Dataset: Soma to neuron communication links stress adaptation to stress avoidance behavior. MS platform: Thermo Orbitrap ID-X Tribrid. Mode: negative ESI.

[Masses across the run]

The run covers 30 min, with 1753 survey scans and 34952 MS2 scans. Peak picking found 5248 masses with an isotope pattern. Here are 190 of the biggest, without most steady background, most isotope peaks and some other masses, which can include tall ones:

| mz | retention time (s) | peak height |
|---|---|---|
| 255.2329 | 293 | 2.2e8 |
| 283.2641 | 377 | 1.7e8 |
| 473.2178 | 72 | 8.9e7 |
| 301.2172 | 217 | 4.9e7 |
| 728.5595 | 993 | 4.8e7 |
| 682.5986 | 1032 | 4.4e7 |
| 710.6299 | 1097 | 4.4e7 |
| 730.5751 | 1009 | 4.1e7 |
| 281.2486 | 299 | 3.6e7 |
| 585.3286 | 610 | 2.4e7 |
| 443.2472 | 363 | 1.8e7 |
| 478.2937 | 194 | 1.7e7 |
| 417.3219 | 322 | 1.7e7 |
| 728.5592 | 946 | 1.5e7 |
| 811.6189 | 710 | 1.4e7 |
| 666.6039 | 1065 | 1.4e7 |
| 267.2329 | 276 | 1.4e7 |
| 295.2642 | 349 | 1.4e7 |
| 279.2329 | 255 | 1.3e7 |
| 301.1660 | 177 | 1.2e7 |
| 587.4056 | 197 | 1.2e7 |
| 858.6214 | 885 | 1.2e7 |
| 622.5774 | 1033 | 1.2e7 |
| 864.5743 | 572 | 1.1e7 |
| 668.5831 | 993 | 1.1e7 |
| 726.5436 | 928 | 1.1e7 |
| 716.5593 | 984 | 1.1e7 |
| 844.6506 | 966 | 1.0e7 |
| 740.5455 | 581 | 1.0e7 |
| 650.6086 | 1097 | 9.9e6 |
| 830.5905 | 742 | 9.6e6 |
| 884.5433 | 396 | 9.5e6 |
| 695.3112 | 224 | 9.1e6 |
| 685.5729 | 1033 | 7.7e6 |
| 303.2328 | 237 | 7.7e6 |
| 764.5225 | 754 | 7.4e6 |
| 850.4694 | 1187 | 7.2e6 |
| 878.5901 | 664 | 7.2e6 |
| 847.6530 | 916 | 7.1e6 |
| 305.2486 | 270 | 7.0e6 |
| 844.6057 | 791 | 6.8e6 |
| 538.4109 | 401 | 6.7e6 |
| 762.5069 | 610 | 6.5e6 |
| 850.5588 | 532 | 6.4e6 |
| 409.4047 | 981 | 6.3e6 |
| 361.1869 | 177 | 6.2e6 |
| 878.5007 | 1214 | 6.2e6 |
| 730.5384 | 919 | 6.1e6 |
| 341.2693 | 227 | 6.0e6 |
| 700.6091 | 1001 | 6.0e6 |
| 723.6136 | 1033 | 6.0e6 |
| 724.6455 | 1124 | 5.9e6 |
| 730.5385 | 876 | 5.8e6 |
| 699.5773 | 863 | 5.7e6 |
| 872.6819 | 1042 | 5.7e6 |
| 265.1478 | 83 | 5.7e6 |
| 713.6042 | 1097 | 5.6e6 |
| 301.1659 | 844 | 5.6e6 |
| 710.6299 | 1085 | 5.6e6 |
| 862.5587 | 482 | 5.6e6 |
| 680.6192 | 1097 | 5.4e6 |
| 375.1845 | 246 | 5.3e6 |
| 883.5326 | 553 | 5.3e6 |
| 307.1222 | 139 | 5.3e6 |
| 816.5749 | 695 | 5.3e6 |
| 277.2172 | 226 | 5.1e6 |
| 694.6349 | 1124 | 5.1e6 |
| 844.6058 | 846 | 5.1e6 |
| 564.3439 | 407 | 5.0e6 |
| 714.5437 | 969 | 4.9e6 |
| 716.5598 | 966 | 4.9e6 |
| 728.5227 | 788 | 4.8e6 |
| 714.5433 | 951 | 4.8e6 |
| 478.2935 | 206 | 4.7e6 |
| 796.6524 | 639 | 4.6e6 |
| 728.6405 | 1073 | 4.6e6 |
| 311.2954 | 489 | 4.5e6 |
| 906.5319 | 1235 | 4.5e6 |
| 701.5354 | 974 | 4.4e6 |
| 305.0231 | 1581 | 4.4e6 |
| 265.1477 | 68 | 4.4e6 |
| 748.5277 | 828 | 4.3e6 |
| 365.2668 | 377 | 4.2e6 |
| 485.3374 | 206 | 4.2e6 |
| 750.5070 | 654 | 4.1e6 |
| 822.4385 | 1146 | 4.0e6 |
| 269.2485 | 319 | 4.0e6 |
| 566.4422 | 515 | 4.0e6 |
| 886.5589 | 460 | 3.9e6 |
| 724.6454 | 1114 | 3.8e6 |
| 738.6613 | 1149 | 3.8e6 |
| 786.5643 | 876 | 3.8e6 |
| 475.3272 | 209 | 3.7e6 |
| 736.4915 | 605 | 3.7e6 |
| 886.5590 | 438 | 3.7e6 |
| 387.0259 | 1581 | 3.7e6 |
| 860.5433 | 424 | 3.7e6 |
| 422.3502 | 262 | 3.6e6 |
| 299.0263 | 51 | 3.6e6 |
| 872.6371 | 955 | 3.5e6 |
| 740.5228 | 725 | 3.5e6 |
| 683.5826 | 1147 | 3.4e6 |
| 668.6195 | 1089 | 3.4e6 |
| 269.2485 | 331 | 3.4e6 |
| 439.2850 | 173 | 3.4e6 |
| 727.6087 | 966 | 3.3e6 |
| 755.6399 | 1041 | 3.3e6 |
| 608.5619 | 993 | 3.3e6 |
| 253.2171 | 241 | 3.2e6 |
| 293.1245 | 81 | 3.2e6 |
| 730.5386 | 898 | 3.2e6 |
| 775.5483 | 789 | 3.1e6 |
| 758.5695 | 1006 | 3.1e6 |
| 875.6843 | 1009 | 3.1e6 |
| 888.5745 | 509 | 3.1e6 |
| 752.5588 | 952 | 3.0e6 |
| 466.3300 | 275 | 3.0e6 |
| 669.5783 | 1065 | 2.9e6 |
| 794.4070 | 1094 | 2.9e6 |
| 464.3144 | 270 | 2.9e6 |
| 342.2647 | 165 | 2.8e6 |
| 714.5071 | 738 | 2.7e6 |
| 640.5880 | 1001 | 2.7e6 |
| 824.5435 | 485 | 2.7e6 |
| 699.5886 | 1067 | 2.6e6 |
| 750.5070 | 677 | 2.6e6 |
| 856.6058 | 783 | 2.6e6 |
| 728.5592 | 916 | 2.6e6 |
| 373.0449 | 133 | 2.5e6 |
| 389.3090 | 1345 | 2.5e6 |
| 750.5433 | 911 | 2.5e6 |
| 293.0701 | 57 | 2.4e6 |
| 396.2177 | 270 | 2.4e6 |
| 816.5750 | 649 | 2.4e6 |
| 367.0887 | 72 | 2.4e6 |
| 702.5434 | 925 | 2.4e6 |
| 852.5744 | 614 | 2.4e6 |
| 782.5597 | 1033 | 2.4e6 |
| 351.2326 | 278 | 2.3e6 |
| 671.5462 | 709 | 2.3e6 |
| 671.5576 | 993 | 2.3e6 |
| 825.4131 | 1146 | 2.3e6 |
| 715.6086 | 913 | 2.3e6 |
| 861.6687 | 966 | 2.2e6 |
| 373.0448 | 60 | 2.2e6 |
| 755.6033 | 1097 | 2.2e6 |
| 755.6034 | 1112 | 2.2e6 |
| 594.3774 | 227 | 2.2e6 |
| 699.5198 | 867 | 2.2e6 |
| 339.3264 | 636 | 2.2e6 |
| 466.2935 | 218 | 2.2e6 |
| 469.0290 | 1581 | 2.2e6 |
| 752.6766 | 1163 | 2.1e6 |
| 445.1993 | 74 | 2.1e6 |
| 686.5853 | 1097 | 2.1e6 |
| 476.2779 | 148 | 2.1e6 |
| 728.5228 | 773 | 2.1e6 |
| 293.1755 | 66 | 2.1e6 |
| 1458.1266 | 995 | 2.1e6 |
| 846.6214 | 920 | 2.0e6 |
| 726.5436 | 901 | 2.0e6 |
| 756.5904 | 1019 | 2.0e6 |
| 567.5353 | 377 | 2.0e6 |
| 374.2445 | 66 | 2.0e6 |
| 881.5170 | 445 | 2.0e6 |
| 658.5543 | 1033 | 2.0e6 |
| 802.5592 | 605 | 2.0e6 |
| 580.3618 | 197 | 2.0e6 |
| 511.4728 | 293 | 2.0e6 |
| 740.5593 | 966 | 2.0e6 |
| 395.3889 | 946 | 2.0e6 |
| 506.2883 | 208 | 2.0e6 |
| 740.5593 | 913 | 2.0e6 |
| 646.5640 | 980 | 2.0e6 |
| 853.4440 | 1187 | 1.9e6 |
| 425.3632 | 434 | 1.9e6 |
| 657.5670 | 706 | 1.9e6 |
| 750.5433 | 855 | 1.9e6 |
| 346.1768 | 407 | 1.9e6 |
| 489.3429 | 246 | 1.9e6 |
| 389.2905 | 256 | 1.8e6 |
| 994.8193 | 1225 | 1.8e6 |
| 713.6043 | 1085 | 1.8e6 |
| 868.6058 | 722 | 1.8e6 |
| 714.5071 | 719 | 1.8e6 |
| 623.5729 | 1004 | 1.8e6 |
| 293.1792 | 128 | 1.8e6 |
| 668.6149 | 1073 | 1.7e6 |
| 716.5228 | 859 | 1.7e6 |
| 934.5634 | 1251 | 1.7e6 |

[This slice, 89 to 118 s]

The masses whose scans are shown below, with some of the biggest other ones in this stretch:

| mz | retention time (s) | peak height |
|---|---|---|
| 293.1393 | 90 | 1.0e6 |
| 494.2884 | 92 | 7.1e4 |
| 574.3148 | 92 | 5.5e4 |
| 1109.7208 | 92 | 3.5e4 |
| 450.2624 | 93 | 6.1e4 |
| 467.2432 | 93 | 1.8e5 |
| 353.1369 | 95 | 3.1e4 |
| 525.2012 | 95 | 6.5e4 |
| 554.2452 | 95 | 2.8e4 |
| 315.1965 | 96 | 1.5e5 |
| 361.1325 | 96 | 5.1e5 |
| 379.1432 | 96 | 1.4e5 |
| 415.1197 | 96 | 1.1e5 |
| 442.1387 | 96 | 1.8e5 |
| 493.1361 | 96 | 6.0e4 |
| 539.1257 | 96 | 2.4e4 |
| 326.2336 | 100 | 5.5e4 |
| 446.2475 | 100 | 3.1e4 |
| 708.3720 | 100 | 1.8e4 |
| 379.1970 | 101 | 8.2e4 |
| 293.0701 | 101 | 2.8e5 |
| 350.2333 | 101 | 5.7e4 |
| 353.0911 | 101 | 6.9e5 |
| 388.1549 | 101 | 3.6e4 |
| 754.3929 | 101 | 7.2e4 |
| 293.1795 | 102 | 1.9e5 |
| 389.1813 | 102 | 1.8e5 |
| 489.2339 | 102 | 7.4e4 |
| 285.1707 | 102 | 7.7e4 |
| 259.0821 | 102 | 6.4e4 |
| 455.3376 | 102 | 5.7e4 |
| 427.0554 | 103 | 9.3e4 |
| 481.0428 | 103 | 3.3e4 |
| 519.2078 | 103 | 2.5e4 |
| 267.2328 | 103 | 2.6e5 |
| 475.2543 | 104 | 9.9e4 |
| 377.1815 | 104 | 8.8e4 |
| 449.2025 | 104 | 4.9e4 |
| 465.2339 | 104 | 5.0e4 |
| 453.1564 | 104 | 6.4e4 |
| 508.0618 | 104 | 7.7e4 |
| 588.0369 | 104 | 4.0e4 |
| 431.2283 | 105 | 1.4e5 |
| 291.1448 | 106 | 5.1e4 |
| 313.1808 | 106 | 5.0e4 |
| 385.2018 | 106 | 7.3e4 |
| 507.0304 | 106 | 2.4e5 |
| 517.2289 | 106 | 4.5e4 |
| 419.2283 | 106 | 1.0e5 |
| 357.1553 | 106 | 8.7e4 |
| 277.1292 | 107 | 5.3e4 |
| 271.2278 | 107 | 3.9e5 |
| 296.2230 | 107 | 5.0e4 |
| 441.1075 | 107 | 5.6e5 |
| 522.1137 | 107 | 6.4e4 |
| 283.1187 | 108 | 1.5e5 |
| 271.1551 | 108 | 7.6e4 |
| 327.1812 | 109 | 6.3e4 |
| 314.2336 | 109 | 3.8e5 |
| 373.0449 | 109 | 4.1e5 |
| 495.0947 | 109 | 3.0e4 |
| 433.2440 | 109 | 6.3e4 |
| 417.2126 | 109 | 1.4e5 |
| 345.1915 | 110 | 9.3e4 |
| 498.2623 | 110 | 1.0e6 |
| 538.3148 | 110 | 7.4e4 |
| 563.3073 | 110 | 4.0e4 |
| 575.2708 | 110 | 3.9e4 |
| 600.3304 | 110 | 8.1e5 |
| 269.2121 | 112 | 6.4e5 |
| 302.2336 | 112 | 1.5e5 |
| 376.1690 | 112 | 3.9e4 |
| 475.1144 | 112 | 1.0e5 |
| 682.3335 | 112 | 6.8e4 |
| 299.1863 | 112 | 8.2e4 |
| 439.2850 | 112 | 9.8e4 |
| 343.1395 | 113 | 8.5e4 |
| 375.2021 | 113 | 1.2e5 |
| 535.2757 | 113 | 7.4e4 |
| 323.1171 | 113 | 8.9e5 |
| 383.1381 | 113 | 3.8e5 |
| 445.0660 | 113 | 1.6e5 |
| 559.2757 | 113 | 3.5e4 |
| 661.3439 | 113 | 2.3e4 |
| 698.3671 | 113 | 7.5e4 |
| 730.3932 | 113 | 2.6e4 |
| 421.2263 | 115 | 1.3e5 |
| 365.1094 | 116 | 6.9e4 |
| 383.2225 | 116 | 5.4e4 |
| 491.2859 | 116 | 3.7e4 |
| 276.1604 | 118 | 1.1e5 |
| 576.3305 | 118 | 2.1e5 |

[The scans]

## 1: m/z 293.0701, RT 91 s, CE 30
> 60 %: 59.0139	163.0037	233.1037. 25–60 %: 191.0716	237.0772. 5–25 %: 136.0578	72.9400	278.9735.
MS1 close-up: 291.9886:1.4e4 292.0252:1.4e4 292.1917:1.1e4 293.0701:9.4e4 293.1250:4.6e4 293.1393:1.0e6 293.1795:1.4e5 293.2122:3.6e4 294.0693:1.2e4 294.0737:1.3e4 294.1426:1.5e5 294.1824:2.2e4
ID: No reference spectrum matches. Tentative formulas, best first: C11H17O7S- 0.12. The spectrum may be mixed.

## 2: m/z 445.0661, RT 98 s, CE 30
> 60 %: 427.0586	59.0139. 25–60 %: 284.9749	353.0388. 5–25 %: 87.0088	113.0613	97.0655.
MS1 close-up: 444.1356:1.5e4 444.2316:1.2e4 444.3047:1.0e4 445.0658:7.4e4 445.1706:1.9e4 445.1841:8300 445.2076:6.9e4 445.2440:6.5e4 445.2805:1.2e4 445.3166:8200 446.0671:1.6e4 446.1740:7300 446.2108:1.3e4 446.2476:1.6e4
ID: Likely metal adduct ion. Estimated probability 0.51. The spectrum may be mixed.

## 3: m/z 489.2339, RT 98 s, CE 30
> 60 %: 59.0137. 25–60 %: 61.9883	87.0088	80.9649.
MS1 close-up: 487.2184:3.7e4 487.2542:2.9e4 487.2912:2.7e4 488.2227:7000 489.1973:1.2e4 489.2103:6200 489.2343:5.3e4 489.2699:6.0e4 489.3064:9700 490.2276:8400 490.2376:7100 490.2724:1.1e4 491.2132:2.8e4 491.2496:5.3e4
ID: Ion formula probably C23H37O11-. Estimated probability 0.64. The spectrum may be mixed.
Peak formulas, by exact mass:
  m/z 59.0137 C2H3O2-
  m/z 87.0088 C3H3O3-

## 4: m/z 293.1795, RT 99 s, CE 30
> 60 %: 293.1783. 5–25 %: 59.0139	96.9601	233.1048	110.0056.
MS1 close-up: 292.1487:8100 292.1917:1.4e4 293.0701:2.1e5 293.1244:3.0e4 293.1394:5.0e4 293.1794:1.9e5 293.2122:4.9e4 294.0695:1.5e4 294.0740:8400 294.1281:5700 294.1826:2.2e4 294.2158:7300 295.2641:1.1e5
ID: Ion formula probably C14H29O4S-. Estimated probability 0.64. The spectrum may be mixed.
Possible structures for C14H30O4S [M-H]- (probability):
  sodium-tetradecyl-sulfate, CCCCC(CC)CCC(CC(C)C)OS(=O)(=O)O: 48%
  other: 52%
Peak formulas, by exact mass:
  m/z 59.0139 C2H3O2-
  m/z 96.9601 HO4S-
  m/z 293.1783 precursor

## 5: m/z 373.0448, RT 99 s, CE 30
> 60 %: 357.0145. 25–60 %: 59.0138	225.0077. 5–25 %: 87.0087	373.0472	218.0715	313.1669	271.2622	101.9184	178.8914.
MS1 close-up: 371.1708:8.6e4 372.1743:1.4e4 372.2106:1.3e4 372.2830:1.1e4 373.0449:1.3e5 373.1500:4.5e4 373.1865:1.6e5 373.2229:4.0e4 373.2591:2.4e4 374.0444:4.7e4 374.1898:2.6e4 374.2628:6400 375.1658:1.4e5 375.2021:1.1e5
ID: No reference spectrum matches. Tentative formulas, best first: C15H18ClN2O3S2- 0.24; C12H13N4O8S- 0.09. The spectrum may be mixed.

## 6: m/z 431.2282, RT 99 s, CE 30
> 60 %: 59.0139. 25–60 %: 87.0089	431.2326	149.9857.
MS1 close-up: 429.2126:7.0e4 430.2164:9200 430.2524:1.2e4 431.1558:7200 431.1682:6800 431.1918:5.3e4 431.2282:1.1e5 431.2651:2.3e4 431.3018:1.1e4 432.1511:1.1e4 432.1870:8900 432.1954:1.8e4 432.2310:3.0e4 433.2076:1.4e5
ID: Ion formula probably C21H35O9-. A better scan would help confirm this. Estimated probability 0.83.
Peak formulas, by exact mass:
  m/z 59.0139 C2H3O2-
  m/z 87.0089 C3H3O3-
  m/z 431.2326 precursor

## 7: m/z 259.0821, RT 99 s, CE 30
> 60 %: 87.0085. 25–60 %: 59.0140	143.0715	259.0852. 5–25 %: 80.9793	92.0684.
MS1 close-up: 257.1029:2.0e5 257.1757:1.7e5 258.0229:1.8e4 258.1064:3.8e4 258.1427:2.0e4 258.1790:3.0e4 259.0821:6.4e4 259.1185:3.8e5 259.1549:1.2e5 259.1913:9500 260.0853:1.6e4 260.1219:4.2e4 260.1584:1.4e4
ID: Ion formula probably C11H15O7-. Estimated probability 0.89. The spectrum may be mixed.
Possible structures for C11H16O7 [M-H]- (probability):
  CC(=O)OC1C(C)OC(O)(C(C)=O)C1(O)C(C)=O: 18%
  CC(=O)C1(O)OC(C)C(O)(C(C)=O)C1(O)C(C)=O: 7%
  C=C(CCCCOC(=O)C(O)CC(=O)O)C(=O)O: 7%
  other: 68%
Peak formulas, by exact mass:
  m/z 59.0140 C2H3O2-
  m/z 87.0085 C3H3O3-
  m/z 143.0715 C7H11O3-
  m/z 259.0852 precursor

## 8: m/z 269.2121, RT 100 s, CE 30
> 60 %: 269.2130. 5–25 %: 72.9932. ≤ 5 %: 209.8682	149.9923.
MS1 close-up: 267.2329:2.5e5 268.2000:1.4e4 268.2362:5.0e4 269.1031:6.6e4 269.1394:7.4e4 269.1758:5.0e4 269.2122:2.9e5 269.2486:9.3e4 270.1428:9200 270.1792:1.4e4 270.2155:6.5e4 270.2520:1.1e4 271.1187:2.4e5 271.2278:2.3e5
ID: Ion formula probably C16H29O3-.

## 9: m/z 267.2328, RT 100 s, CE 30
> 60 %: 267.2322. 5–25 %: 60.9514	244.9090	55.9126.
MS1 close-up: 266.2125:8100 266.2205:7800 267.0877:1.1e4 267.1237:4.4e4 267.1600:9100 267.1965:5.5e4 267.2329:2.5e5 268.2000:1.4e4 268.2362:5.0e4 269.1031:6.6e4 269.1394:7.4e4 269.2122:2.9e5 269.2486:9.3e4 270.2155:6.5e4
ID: The ion is C17H31O2-. A better scan would help confirm this.

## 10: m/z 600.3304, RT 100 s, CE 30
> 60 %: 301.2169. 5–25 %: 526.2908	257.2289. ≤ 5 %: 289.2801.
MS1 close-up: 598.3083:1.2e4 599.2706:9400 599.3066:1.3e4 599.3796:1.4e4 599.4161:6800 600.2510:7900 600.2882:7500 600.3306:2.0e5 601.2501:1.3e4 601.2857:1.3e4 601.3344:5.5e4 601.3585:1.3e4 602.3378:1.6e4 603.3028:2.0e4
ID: Tentatively the lipid LPC 20:5 (C28H48NO7P, [M+CH3COO]-). Estimated probability 0.51.
Peak formulas, by exact mass:
  m/z 301.2169 C20H29O2-

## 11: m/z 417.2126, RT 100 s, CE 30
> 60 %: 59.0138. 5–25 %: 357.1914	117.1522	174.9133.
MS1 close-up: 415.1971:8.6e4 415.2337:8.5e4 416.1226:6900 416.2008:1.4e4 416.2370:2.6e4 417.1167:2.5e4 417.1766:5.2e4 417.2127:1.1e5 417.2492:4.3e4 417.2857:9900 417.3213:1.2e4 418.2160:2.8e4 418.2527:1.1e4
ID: Ion formula probably C20H33O9-. Estimated probability 0.87. The spectrum may be mixed.
Peak formulas, by exact mass:
  m/z 59.0138 C2H3O2-
  m/z 357.1914 C18H29O7- (loss of C2H4O2)

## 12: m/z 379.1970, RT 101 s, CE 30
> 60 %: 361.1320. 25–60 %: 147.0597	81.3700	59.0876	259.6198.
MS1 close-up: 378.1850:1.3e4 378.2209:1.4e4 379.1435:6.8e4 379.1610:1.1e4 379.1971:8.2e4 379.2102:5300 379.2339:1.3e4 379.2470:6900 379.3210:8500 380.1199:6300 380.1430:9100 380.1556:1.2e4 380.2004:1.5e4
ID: Ion formula probably C17H31O9-. A better scan would help confirm this. Some main peaks are unassigned, so the spectrum may be mixed. The spectrum may be mixed.

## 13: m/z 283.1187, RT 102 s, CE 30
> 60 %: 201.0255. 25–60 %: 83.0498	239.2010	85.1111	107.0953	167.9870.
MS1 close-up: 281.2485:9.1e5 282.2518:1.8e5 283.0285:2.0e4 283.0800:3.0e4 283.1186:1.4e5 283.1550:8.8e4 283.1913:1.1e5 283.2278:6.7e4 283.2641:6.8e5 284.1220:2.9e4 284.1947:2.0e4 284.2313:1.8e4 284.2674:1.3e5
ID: Ion formula probably C14H19O6-. A better scan would help confirm this. The spectrum may be mixed.

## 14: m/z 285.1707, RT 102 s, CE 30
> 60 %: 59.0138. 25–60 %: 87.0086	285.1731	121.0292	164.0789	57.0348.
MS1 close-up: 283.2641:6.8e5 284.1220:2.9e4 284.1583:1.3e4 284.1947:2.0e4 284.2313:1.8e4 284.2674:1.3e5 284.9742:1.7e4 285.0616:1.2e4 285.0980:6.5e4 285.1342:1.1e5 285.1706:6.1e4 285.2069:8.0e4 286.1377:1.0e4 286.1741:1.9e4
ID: The ion is C15H25O5-. A better scan would help confirm this. Estimated probability 0.97. The spectrum may be mixed.
Peak formulas, by exact mass:
  m/z 57.0348 C3H5O-
  m/z 59.0138 C2H3O2-
  m/z 87.0086 C3H3O3-
  m/z 121.0292 C7H5O2-
  m/z 285.1731 precursor

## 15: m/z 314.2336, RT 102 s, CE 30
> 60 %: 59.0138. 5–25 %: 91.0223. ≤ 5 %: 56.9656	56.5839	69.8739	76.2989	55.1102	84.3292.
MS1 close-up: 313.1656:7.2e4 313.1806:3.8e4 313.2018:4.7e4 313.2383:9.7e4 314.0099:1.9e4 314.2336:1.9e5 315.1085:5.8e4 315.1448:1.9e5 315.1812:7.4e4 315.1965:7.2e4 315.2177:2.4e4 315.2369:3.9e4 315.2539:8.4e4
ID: Ion formula probably C17H32NO4-. Estimated probability 0.72.
Peak formulas, by exact mass:
  m/z 59.0138 C2H3O2-

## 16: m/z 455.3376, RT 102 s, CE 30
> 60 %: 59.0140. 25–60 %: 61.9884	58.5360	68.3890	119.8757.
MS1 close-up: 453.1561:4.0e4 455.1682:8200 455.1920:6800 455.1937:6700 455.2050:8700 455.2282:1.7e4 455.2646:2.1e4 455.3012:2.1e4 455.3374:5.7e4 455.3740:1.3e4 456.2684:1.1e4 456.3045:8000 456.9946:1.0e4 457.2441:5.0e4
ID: Ion formula probably C26H47O6-. A better scan would help confirm this. Some main peaks are unassigned, so the spectrum may be mixed. The spectrum may be mixed.

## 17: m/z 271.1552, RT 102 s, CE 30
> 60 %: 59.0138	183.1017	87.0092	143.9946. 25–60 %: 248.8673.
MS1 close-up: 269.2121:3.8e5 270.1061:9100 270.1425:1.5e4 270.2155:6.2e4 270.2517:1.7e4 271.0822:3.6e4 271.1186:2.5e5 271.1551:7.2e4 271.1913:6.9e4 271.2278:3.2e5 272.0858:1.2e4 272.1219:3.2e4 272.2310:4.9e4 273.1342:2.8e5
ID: The ion is C14H23O5-. A better scan would help confirm this. Estimated probability 0.95. The spectrum may be mixed.
Peak formulas, by exact mass:
  m/z 59.0138 C2H3O2-
  m/z 87.0092 C3H3O3-
  m/z 183.1017 C10H15O3- (loss of C4H8O2)

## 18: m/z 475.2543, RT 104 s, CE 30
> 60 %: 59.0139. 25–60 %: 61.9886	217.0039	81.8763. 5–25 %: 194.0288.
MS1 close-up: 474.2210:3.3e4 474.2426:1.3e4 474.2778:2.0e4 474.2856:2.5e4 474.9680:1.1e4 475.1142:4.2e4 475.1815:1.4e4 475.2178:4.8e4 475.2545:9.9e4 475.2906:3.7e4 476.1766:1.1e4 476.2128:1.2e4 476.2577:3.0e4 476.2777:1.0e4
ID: Ion formula probably C23H39O10-. A better scan would help confirm this. The spectrum may be mixed.

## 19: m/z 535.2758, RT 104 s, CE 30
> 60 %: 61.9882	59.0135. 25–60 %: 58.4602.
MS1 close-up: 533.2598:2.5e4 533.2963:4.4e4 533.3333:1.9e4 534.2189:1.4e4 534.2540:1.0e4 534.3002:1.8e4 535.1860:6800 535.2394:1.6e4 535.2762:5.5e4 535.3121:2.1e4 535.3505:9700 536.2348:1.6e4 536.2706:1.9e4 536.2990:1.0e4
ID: Ion formula probably C25H43O12-. This ion alone may not settle the call. Some main peaks are unassigned, so the spectrum may be mixed.

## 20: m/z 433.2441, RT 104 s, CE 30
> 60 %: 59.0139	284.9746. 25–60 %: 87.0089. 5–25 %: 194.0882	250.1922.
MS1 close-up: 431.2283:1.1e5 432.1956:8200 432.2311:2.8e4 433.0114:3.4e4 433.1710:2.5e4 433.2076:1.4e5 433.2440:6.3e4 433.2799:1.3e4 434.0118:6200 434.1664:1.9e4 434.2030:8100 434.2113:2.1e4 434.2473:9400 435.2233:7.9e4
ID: Ion formula probably C21H37O9-. This ion alone may not settle the call. Estimated probability 0.79. The spectrum may be mixed.
Peak formulas, by exact mass:
  m/z 59.0139 C2H3O2-
  m/z 87.0089 C3H3O3-

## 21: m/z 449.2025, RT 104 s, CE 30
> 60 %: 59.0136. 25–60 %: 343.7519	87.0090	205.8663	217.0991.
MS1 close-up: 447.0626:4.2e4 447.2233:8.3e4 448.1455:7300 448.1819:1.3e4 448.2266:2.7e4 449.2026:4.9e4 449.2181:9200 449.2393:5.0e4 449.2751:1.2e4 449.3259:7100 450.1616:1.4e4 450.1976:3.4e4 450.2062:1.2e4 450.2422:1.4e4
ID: Ion formula probably C20H33O11-. A better scan would help confirm this. Estimated probability 0.89. The spectrum may be mixed.
Peak formulas, by exact mass:
  m/z 59.0136 C2H3O2-
  m/z 87.0090 C3H3O3-

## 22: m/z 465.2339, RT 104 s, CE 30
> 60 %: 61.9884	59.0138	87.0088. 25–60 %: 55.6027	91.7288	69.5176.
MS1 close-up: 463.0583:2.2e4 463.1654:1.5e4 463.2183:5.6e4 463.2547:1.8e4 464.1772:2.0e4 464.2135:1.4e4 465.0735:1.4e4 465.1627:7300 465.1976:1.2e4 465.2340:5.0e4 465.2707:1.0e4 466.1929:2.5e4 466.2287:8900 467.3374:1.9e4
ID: The ion is C21H37O11-. This ion alone may not settle the call. Some main peaks are unassigned, so the spectrum may be mixed.

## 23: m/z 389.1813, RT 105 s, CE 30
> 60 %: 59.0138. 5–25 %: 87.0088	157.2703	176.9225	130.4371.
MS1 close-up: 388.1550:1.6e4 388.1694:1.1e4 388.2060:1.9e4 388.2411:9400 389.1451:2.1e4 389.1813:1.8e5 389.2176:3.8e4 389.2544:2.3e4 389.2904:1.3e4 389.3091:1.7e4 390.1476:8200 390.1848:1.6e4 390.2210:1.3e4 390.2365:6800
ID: Ion formula probably C18H29O9-. Estimated probability 0.87.
Peak formulas, by exact mass:
  m/z 59.0138 C2H3O2-
  m/z 87.0088 C3H3O3-

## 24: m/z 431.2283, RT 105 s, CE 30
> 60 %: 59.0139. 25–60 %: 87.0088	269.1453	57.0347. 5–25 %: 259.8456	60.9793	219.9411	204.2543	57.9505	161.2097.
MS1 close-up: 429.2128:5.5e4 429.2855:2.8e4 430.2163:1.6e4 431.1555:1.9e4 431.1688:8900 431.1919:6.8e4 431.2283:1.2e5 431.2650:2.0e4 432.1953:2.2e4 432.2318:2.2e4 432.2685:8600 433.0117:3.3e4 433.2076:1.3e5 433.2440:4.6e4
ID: Ion formula probably C21H35O9-. Some main peaks are unassigned, so the spectrum may be mixed.

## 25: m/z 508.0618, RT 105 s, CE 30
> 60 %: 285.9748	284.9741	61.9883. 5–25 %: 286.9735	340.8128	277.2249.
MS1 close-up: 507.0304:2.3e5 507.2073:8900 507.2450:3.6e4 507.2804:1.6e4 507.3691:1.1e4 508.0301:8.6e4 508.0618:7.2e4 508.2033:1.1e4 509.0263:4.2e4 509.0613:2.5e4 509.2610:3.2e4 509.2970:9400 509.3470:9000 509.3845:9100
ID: Likely inorganic or metal-containing ion. Estimated probability 0.80. The spectrum may be mixed.

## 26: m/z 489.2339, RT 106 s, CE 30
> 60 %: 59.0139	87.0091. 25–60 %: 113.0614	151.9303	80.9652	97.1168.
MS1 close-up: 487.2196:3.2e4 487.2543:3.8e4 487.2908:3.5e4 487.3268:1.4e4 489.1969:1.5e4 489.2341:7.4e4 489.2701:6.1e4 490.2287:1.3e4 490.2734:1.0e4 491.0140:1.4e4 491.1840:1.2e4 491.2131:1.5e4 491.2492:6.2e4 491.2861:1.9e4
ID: Ion formula probably C23H37O11-. This ion alone may not settle the call. Estimated probability 0.79. The spectrum may be mixed.
Peak formulas, by exact mass:
  m/z 59.0139 C2H3O2-
  m/z 87.0091 C3H3O3-
  m/z 113.0614 C6H9O2-

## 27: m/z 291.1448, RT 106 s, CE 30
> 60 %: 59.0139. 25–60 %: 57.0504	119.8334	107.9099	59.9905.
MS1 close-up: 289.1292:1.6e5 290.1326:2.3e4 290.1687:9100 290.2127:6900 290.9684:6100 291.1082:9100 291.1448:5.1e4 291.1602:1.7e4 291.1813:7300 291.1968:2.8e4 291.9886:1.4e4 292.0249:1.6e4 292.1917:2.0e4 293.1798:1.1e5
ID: Ion formula probably C13H23O7-. A better scan would help confirm this. Some main peaks are unassigned, so the spectrum may be mixed. The spectrum may be mixed.

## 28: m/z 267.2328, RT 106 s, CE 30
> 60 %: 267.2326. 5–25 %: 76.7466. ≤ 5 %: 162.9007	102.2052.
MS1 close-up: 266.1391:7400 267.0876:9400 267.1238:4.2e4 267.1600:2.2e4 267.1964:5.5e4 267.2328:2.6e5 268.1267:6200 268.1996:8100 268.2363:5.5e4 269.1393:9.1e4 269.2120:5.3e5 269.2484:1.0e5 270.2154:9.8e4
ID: Ion formula probably C17H31O2-. A better scan would help confirm this.

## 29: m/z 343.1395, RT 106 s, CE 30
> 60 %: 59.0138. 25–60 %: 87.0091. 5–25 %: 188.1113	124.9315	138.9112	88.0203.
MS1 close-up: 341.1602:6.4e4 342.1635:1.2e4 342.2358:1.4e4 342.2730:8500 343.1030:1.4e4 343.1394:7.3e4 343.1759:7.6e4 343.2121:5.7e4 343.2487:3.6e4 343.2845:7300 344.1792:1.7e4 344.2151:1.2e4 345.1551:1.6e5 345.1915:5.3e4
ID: Ion formula probably C16H23O8-. Estimated probability 0.65. The spectrum may be mixed.
Peak formulas, by exact mass:
  m/z 59.0138 C2H3O2-
  m/z 87.0091 C3H3O3-

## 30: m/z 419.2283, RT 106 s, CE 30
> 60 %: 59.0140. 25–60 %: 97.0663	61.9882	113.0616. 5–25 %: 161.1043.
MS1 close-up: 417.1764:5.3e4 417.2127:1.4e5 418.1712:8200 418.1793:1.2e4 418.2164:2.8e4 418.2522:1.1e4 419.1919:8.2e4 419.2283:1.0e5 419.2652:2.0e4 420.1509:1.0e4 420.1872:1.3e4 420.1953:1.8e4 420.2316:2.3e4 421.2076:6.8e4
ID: The ion is C20H35O9-. A better scan would help confirm this. Estimated probability 0.92.
Peak formulas, by exact mass:
  m/z 59.0140 C2H3O2-
  m/z 97.0663 C6H9O-
  m/z 113.0616 C6H9O2-

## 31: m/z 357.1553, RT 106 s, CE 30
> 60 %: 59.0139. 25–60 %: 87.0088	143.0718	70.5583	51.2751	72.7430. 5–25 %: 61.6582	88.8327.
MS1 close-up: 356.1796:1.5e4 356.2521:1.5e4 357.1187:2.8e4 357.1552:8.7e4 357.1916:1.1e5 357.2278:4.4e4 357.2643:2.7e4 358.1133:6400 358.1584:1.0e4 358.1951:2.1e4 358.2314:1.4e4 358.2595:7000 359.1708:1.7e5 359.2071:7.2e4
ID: The ion is C17H25O8-. Estimated probability 0.96. The spectrum may be mixed.
Peak formulas, by exact mass:
  m/z 59.0139 C2H3O2-
  m/z 87.0088 C3H3O3-
  m/z 143.0718 C7H11O3-

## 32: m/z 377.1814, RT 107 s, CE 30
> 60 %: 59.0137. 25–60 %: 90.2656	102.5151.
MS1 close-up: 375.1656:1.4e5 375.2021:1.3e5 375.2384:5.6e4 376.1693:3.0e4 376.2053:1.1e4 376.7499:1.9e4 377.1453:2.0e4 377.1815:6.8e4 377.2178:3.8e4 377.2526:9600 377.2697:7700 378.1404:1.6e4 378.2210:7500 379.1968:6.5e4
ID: Ion formula probably C17H29O9-. A better scan would help confirm this. Estimated probability 0.88. The spectrum may be mixed.
Peak formulas, by exact mass:
  m/z 59.0137 C2H3O2-

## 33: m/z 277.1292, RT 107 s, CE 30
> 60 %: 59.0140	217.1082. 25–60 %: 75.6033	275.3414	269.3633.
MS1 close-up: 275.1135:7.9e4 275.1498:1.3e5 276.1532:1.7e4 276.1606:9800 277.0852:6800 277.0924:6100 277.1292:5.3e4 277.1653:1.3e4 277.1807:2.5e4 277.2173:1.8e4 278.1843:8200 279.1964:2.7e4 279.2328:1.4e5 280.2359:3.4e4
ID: The ion is C12H21O7-. Estimated probability 0.90. The spectrum may be mixed.
Peak formulas, by exact mass:
  m/z 59.0140 C2H3O2-
  m/z 217.1082 C10H17O5- (loss of C2H4O2)

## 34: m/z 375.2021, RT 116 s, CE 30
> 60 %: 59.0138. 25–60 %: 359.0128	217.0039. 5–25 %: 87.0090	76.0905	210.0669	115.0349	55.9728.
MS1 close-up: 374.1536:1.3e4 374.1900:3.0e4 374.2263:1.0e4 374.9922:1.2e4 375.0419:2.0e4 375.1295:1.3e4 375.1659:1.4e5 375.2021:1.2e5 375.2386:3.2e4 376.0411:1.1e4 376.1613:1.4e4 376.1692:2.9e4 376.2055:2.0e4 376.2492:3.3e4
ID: The ion is C18H31O8-. A better scan would help confirm this. Estimated probability 0.94. The spectrum may be mixed.
Peak formulas, by exact mass:
  m/z 59.0138 C2H3O2-
  m/z 87.0090 C3H3O3-

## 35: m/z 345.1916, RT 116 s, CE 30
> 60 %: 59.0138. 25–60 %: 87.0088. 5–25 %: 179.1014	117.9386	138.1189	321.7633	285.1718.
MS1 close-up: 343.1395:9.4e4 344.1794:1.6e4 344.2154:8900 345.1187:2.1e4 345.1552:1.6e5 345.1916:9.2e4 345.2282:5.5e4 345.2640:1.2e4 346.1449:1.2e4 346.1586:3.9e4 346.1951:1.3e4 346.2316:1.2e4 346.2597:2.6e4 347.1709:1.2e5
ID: The ion is C17H29O7-. A better scan would help confirm this. Estimated probability 0.96. The spectrum may be mixed.
Peak formulas, by exact mass:
  m/z 59.0138 C2H3O2-
  m/z 87.0088 C3H3O3-

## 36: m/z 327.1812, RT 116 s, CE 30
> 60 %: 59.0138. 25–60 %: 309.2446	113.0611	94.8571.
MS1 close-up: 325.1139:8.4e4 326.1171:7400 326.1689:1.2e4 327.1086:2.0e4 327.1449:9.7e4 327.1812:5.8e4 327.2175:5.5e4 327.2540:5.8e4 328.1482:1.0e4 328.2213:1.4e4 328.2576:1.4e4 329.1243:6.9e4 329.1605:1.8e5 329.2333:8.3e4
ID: Ion formula probably C17H27O6-. Estimated probability 0.74. The spectrum may be mixed.
Peak formulas, by exact mass:
  m/z 59.0138 C2H3O2-
  m/z 113.0611 C6H9O2-

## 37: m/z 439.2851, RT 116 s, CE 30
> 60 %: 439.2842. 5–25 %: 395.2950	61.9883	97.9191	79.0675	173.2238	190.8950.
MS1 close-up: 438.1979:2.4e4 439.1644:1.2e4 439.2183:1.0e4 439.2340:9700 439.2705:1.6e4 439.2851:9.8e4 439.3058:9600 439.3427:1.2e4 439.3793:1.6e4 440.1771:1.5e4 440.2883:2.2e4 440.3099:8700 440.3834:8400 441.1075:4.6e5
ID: Ion formula probably C28H39O4-. A better scan would help confirm this.

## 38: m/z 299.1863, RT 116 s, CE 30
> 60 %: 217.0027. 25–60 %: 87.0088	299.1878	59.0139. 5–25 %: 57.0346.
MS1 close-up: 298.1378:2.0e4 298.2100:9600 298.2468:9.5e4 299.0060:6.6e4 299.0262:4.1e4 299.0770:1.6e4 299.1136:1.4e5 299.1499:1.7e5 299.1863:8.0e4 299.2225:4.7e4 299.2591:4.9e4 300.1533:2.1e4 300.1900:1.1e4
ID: Ion formula probably C16H27O5-. A better scan would help confirm this. The spectrum may be mixed.

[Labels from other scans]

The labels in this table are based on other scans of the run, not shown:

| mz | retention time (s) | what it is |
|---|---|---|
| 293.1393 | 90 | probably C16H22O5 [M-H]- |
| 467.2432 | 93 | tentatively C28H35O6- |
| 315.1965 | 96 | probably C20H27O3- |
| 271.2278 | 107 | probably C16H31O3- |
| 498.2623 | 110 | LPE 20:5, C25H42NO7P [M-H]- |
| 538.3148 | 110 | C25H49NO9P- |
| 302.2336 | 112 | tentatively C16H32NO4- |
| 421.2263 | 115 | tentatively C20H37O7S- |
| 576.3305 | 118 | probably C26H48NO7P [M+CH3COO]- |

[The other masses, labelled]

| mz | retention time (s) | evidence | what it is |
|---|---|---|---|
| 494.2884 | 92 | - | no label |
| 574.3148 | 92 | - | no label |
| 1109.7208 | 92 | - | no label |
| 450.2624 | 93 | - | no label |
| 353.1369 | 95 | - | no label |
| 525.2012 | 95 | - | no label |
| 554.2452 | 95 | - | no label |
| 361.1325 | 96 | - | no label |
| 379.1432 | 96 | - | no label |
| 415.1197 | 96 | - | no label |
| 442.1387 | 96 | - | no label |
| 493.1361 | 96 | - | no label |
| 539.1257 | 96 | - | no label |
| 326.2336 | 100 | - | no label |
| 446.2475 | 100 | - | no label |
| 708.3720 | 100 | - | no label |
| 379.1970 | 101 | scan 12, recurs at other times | tentatively C17H31O9- (the spectrum may be mixed) (perhaps background, or a peak's tail) |
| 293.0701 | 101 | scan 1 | no label |
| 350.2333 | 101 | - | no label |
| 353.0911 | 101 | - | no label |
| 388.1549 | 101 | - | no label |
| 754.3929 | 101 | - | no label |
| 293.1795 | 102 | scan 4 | tentatively C14H29O4S- (the spectrum may be mixed) |
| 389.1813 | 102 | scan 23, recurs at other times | tentatively C18H29O9- (perhaps background, or a peak's tail) |
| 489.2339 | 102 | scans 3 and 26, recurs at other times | tentatively C23H37O11- (the spectrum may be mixed) (perhaps background, or a peak's tail) |
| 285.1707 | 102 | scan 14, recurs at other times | probably C15H25O5- (the spectrum may be mixed) (perhaps background, or a peak's tail) |
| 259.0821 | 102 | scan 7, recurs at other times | tentatively C11H15O7- (the spectrum may be mixed) (perhaps background, or a peak's tail) |
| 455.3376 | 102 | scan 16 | tentatively C26H47O6- (the spectrum may be mixed) |
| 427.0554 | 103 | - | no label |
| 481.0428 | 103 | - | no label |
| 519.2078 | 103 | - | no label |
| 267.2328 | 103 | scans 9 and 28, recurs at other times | probably C17H31O2- (perhaps background, or a peak's tail) |
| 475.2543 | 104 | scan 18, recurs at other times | tentatively C23H39O10- (the spectrum may be mixed) (perhaps background, or a peak's tail) |
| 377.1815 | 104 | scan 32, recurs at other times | tentatively C17H29O9- (the spectrum may be mixed) (perhaps background, or a peak's tail) |
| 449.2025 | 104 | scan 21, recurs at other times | tentatively C20H33O11- (the spectrum may be mixed) (perhaps background, or a peak's tail) |
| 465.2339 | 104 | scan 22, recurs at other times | probably C21H37O11- (the spectrum may be mixed) (perhaps background, or a peak's tail) |
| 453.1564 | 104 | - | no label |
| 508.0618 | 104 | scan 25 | probably an inorganic or metal-containing ion |
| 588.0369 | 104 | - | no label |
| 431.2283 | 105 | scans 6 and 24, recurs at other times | tentatively C21H35O9- (perhaps background, or a peak's tail) |
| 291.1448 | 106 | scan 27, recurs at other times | tentatively C13H23O7- (the spectrum may be mixed) (perhaps background, or a peak's tail) |
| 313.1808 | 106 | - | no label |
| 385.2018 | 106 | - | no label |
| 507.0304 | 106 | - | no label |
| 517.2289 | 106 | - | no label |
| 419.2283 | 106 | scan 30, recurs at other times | probably C20H35O9- (perhaps background, or a peak's tail) |
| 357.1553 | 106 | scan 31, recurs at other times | C17H25O8- (the spectrum may be mixed) (perhaps background, or a peak's tail) |
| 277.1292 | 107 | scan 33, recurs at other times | C12H21O7- (the spectrum may be mixed) (perhaps background, or a peak's tail) |
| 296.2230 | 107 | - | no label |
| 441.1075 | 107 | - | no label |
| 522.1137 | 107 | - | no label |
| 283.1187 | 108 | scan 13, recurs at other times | tentatively C14H19O6- (the spectrum may be mixed) (perhaps background, or a peak's tail) |
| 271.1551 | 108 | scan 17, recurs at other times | probably C14H23O5- (the spectrum may be mixed) (perhaps background, or a peak's tail) |
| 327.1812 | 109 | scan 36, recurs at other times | tentatively C17H27O6- (the spectrum may be mixed) (perhaps background, or a peak's tail) |
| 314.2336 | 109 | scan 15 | tentatively C17H32NO4- |
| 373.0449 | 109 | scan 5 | no label |
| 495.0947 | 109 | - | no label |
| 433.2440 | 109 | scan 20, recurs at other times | tentatively C21H37O9- (the spectrum may be mixed) (perhaps background, or a peak's tail) |
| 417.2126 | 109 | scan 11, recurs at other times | tentatively C20H33O9- (the spectrum may be mixed) (perhaps background, or a peak's tail) |
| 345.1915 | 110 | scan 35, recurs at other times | probably C17H29O7- (the spectrum may be mixed) (perhaps background, or a peak's tail) |
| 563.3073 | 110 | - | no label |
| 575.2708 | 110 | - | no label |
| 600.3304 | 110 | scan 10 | tentatively LPC 20:5, C28H48NO7P [M+CH3COO]- |
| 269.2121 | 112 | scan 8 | tentatively C16H29O3- |
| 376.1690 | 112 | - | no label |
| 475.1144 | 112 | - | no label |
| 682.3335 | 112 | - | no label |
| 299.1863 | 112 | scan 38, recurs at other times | tentatively C16H27O5- (the spectrum may be mixed) (perhaps background, or a peak's tail) |
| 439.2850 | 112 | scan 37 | tentatively C28H39O4- |
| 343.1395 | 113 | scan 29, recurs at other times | tentatively C16H23O8- (the spectrum may be mixed) (perhaps background, or a peak's tail) |
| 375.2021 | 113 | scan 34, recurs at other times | probably C18H31O8- (the spectrum may be mixed) (perhaps background, or a peak's tail) |
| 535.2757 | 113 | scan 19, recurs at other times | tentatively C25H43O12- (the spectrum may be mixed) (perhaps background, or a peak's tail) |
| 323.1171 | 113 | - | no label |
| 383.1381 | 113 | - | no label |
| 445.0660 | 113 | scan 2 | probably a metal adduct ion |
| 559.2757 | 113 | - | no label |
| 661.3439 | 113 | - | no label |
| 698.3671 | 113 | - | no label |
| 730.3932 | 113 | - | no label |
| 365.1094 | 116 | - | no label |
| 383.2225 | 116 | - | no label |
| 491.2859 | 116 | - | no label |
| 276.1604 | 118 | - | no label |